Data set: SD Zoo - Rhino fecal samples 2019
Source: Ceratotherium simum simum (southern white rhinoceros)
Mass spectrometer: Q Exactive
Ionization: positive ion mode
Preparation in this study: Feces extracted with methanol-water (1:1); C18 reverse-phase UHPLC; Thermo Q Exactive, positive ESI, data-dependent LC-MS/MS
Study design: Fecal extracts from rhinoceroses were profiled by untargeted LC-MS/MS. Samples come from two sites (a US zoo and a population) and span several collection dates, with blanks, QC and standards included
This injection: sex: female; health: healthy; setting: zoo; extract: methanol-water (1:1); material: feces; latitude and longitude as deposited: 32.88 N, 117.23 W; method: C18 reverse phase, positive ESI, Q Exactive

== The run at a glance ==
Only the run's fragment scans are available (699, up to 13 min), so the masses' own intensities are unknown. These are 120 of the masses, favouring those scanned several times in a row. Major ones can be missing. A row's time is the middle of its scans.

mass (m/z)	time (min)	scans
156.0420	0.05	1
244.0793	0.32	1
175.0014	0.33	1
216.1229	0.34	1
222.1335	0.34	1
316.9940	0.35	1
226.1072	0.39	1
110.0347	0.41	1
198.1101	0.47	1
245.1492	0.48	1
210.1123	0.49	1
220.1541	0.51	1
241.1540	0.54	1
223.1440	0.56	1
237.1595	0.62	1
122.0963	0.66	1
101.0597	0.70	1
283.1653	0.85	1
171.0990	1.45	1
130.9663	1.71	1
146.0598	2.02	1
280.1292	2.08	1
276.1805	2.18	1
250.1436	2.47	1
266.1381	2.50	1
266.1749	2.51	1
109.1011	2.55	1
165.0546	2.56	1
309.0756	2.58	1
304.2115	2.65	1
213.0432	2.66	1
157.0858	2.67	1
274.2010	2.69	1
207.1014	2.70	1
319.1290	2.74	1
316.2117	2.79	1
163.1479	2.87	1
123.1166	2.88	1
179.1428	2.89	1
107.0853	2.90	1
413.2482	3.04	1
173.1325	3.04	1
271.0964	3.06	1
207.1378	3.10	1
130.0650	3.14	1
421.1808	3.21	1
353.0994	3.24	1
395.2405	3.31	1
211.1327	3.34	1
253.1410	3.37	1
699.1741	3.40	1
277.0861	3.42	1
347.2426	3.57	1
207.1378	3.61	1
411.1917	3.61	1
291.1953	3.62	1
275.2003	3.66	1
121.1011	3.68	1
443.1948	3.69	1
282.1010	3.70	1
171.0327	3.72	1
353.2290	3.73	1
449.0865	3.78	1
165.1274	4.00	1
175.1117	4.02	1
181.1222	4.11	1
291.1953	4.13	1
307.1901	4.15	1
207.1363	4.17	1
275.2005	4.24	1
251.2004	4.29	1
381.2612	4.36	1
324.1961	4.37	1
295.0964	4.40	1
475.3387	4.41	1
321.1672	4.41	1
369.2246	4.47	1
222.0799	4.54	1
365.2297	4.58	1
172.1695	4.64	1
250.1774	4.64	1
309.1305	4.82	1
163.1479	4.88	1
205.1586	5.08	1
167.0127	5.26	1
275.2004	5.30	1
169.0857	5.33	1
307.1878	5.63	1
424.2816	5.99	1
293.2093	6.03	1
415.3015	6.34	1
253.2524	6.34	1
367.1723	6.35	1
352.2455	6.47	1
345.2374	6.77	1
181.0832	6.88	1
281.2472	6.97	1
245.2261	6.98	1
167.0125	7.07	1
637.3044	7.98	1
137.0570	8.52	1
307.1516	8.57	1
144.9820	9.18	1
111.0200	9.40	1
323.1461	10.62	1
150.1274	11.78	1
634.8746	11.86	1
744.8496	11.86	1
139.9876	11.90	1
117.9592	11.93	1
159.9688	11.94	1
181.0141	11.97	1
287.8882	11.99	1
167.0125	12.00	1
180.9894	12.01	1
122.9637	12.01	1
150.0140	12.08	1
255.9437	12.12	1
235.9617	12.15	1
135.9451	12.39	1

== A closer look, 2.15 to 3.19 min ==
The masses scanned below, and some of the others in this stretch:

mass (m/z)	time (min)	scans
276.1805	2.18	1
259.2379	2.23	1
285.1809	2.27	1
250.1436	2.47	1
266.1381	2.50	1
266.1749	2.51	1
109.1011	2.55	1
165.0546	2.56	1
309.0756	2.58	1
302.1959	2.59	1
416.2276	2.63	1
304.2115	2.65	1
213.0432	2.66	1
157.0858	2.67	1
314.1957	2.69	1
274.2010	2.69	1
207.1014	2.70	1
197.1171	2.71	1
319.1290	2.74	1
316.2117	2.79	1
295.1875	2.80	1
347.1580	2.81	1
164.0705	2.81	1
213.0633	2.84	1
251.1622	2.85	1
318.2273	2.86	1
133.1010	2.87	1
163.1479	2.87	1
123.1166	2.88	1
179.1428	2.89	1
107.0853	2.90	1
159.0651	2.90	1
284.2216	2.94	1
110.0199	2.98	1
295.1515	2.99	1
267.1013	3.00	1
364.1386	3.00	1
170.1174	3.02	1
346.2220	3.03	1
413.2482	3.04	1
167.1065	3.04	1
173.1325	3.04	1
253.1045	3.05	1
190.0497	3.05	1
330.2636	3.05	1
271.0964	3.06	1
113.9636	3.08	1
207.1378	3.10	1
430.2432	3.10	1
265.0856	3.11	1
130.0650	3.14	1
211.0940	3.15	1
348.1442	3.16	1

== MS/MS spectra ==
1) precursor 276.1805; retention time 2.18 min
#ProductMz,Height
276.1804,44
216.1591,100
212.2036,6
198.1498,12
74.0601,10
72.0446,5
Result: Likely formula C13H25NO5 ([M+H]+, ion C13H26NO5+).
Fragment ions: 72.0446 = C3H6NO+ | 74.0601 = C3H8NO+ | 216.1591 = C11H22NO3+ (C2H4O2 lost) | 276.1804 = precursor

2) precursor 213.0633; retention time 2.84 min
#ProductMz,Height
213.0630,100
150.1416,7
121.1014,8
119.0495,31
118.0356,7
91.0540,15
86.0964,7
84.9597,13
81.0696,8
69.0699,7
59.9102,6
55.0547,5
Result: Ion formula C10H10N2NaO2+; adduct and structure open. Another ion of the same compound would help confirm this.
Fragment ions: 55.0547 = C4H7+ | 81.0696 = C6H9+ | 91.0540 = C7H7+ | 119.0495 = C8H7O+ (C2H3N2NaO lost) | 213.0630 = precursor

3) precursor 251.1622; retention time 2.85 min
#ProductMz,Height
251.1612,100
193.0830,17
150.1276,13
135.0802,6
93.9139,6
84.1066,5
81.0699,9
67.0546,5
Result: Tentative composition C13H24NaO3+. A better scan would help confirm this.
Fragment ions: 67.0546 = C5H7+ | 81.0699 = C6H9+ | 135.0802 = C9H11O+ | 193.0830 = C9H14NaO3+ (C4H10 lost) | 251.1612 = precursor
Ranked candidates for C13H24O3 [M+Na]+: menthyl lactate, CC1CCC(C(C)C)C(OC(=O)C(C)O)C1, p=0.21 | not listed, p=0.79

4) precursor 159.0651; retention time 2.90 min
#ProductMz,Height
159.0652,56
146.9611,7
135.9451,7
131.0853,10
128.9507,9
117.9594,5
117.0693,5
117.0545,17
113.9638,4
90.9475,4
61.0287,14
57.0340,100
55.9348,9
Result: Tentative composition C7H11O4+. May be an in-source fragment.
Fragment ions: 57.0340 = C3H5O+ | 61.0287 = C2H5O2+ (C5H6O2 lost) | 117.0545 = C5H9O3+ (C2H2O lost) | 159.0652 = precursor

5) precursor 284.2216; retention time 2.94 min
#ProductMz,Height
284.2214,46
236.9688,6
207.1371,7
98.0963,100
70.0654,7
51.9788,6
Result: Likely formula C16H29NO3 ([M+H]+, ion C16H30NO3+).
Fragment ions: 70.0654 = C4H8N+ | 98.0963 = C6H12N+ | 207.1371 = C13H19O2+ | 284.2214 = precursor
Ranked candidates for C16H29NO3 [M+H]+: CC1CCN(C(=O)OC(C)(C)C)C(CC(=O)C(C)C)C1, p=0.14 | not listed, p=0.86

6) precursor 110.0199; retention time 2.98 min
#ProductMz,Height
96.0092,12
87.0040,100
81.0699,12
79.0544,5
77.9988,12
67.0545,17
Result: No annotation.

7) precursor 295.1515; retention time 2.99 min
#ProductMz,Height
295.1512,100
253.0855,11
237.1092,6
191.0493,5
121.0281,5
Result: Tentative composition C14H24NaO5+. A better scan would help confirm this.

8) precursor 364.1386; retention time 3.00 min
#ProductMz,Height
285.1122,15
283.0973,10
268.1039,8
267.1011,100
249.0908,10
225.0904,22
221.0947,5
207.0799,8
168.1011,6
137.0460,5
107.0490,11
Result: Likely formula C18H18O7 ([M+NH4]+, ion C18H22NO7+). A better scan would help confirm this.
Fragment ions: 107.0490 = C7H7O+ | 168.1011 = C9H14NO2+ | 207.0799 = C15H11O+ | 225.0904 = C15H13O2+ | 249.0908 = C17H13O2+ | 267.1011 = C17H15O3+ | 283.0973 = C17H15O4+ | 285.1122 = C17H17O4+ (CH5NO3 lost)
Ranked candidates for C18H18O7 [M+NH4]+: Inumakilactone B, C=CC1OC(=O)C=C2C3(C)C4OC4C(O)C4(C)C(=O)OC(C43)C3OC213, p=0.10 | Icacenone, O=C1CC2C(CC3OC(=O)C4C3C23COC4(O)C(O)C3)c2occc21, p=0.03 | O=C(O)CCCC1=C(CCCC(=O)O)C(=O)c2c(O)cccc2C1=O, p=0.03 | not listed, p=0.84

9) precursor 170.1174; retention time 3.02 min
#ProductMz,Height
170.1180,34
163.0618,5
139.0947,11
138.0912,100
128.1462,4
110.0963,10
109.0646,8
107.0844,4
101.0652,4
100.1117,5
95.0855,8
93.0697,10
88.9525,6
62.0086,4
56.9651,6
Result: Likely formula C9H15NO2 ([M+H]+, ion C9H16NO2+).
Fragment ions: 93.0697 = C7H9+ (C2H7NO2 lost) | 95.0855 = C7H11+ (C2H5NO2 lost) | 100.1117 = C6H14N+ (C3H2O2 lost) | 109.0646 = C7H9O+ (C2H7NO lost) | 110.0963 = C7H12N+ (C2H4O2 lost) | 138.0912 = C8H12NO+ (CH4O lost) | 170.1180 = precursor

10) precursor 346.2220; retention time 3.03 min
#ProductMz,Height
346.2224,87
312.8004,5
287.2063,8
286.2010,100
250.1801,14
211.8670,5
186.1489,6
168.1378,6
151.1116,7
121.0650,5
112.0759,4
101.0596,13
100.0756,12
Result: Likely formula C17H31NO6 ([M+H]+, ion C17H32NO6+).
Fragment ions: 100.0756 = C5H10NO+ | 101.0596 = C5H9O2+ | 112.0759 = C6H10NO+ | 121.0650 = C8H9O+ | 151.1116 = C10H15O+ | 168.1378 = C10H18NO+ | 186.1489 = C10H20NO2+ | 250.1801 = C15H24NO2+ | 286.2010 = C15H28NO4+ (C2H4O2 lost) | 346.2224 = precursor

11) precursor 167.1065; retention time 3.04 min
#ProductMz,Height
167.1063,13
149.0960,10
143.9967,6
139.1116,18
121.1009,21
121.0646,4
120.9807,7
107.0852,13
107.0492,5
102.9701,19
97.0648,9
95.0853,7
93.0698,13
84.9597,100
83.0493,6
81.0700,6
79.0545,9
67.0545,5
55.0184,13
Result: Ion formula C10H15O2+; adduct and structure open. Much of the strong signal is not assigned to this ion.

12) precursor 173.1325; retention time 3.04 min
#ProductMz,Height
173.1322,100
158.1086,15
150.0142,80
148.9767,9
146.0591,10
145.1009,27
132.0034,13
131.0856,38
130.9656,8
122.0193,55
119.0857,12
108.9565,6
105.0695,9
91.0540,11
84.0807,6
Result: Ion formula C13H17+; adduct and structure open. A better scan would help confirm this.

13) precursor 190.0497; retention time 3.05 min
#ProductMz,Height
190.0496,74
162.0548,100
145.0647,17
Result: [M+H]+ of C10H7NO3; best candidate, uncertain: Kynurenic acid, O=C(O)c1cc(=O)c2ccccc2[nH]1.
Fragment ions: 162.0548 = C9H8NO2+ (CO lost) | 190.0496 = precursor
Ranked candidates for C10H7NO3 [M+H]+: Kynurenic acid, O=C(O)c1cc(=O)c2ccccc2[nH]1, p=0.52 | 8-hydroxy-2-quinolinecarboxylic acid, O=C(O)c1ccc2cccc(O)c2n1, p=0.07 | not listed, p=0.41

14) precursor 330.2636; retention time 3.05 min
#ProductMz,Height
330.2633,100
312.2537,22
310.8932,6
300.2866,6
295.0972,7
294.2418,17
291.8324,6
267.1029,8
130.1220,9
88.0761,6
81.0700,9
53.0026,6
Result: Likely formula C18H35NO4 ([M+H]+, ion C18H36NO4+).
Fragment ions: 53.0026 = C3HO+ | 81.0700 = C6H9+ | 88.0761 = C4H10NO+ | 130.1220 = C7H16NO+ | 294.2418 = C18H32NO2+ (2 H2O lost) | 312.2537 = C18H34NO3+ (H2O lost) | 330.2633 = precursor
Ranked candidates for C18H35NO4 [M+H]+: CC1NC(CCCCCCCCCC(O)CC(=O)O)CCC1O, p=0.12 | CC(O)C1CCC(CCCCCCCCCC(O)CC(=O)O)N1, p=0.04 | not listed, p=0.84

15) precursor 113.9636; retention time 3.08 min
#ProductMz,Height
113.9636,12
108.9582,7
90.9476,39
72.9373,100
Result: Reads as iron adduct ion (FeC2H4NO+).

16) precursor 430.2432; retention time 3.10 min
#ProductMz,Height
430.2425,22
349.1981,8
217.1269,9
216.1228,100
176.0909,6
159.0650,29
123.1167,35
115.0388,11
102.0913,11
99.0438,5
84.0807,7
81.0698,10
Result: Likely COC(=O)CCC(=O)OCCN1C(C)(C)CC(OC(=O)CCC(=O)OC)CC1(C)C (C21H35NO8, [M+H]+).
Fragment ions: 81.0698 = C6H9+ | 84.0807 = C5H10N+ tetrahydropyridinium (piperidine type) | 99.0438 = C5H7O2+ | 102.0913 = C5H12NO+ | 115.0388 = C5H7O3+ (*C(=O)CCC(=O)OC) | 123.1167 = C9H15+ | 159.0650 = C7H11O4+ (*CCOC(=O)CCC(=O)OC) | 176.0909 = C7H14NO4+ | 216.1228 = C10H18NO4+ | 430.2425 = precursor
Ranked candidates for C21H35NO8 [M+H]+: COC(=O)CCC(=O)OCCN1C(C)(C)CC(OC(=O)CCC(=O)OC)CC1(C)C, p=0.77 | not listed, p=0.23

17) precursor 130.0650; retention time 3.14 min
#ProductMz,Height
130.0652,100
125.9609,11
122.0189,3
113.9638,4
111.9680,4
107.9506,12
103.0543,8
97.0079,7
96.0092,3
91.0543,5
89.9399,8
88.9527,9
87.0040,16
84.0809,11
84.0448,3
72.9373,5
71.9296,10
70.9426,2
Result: Tentative composition C9H8N+.

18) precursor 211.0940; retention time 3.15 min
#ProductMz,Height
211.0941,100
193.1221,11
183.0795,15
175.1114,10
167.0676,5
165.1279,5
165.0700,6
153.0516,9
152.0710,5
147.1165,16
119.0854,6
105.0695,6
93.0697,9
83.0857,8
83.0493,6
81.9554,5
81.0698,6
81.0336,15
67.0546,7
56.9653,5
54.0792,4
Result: Likely formula C9H16O4 ([M+Na]+, ion C9H16NaO4+).

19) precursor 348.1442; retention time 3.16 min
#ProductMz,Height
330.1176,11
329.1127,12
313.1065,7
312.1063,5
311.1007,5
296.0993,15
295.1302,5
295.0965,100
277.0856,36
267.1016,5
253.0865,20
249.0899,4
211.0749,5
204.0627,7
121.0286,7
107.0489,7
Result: Likely formula C18H18O6 ([M+NH4]+, ion C18H22NO6+).
Fragment ions: 107.0489 = C7H7O+ | 121.0286 = C7H5O2+ | 211.0749 = C14H11O2+ | 249.0899 = C17H13O2+ | 253.0865 = C16H13O3+ | 267.1016 = C17H15O3+ | 277.0856 = C18H13O3+ | 295.0965 = C18H15O4+ (2 H2O + NH3 lost) | 313.1065 = C18H17O5+ (H2O + NH3 lost)
Ranked candidates for C18H18O6 [M+NH4]+: O=C(O)CCc1ccc(O)c(-c2cc(CCC(=O)O)ccc2O)c1, p=0.12 | not listed, p=0.88

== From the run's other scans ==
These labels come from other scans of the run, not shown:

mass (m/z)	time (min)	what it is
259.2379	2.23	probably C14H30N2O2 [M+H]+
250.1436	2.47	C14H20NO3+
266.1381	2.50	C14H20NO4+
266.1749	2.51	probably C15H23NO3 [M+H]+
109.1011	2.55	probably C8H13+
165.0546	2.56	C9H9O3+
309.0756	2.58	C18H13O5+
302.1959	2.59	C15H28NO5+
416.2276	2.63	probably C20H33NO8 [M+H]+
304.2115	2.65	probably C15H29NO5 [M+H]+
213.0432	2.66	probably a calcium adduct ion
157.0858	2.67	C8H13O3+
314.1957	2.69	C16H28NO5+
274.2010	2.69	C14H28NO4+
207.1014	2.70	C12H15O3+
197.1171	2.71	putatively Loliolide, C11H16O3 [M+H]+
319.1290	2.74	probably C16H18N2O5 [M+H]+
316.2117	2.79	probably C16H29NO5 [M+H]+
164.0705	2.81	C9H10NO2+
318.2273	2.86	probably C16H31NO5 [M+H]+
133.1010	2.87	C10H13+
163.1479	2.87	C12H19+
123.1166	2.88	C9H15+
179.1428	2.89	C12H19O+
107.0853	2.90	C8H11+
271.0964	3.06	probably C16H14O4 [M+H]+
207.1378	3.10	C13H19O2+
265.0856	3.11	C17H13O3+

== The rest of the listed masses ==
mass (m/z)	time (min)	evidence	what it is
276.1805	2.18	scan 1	probably C13H25NO5 [M+H]+
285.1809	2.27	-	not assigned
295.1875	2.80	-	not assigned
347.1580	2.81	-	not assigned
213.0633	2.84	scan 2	probably C10H10N2NaO2+
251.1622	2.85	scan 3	tentatively C13H24NaO3+
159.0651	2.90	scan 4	tentatively C7H11O4+
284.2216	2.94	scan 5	probably C16H29NO3 [M+H]+
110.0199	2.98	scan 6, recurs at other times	not assigned (perhaps background, or a peak's tail)
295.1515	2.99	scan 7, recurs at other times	tentatively C14H24NaO5+ (perhaps background, or a peak's tail)
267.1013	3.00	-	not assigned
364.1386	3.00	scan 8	probably C18H18O7 [M+NH4]+
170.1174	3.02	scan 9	probably C9H15NO2 [M+H]+
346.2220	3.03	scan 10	probably C17H31NO6 [M+H]+
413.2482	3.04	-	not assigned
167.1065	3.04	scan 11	probably C10H15O2+ (the spectrum may be mixed)
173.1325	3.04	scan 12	probably C13H17+
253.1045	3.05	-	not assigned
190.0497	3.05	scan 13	tentatively Kynurenic acid, C10H7NO3 [M+H]+
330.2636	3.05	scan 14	probably C18H35NO4 [M+H]+
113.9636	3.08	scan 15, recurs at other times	probably an iron adduct ion (perhaps background, or a peak's tail)
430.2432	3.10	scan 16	likely COC(=O)CCC(=O)OCCN1C(C)(C)CC(OC(=O)CCC(=O)OC)CC1(C)C, C21H35NO8 [M+H]+, usually a lab contaminant
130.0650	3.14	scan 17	tentatively C9H8N+
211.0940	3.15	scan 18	probably C9H16O4 [M+Na]+
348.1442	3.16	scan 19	probably C18H18O6 [M+NH4]+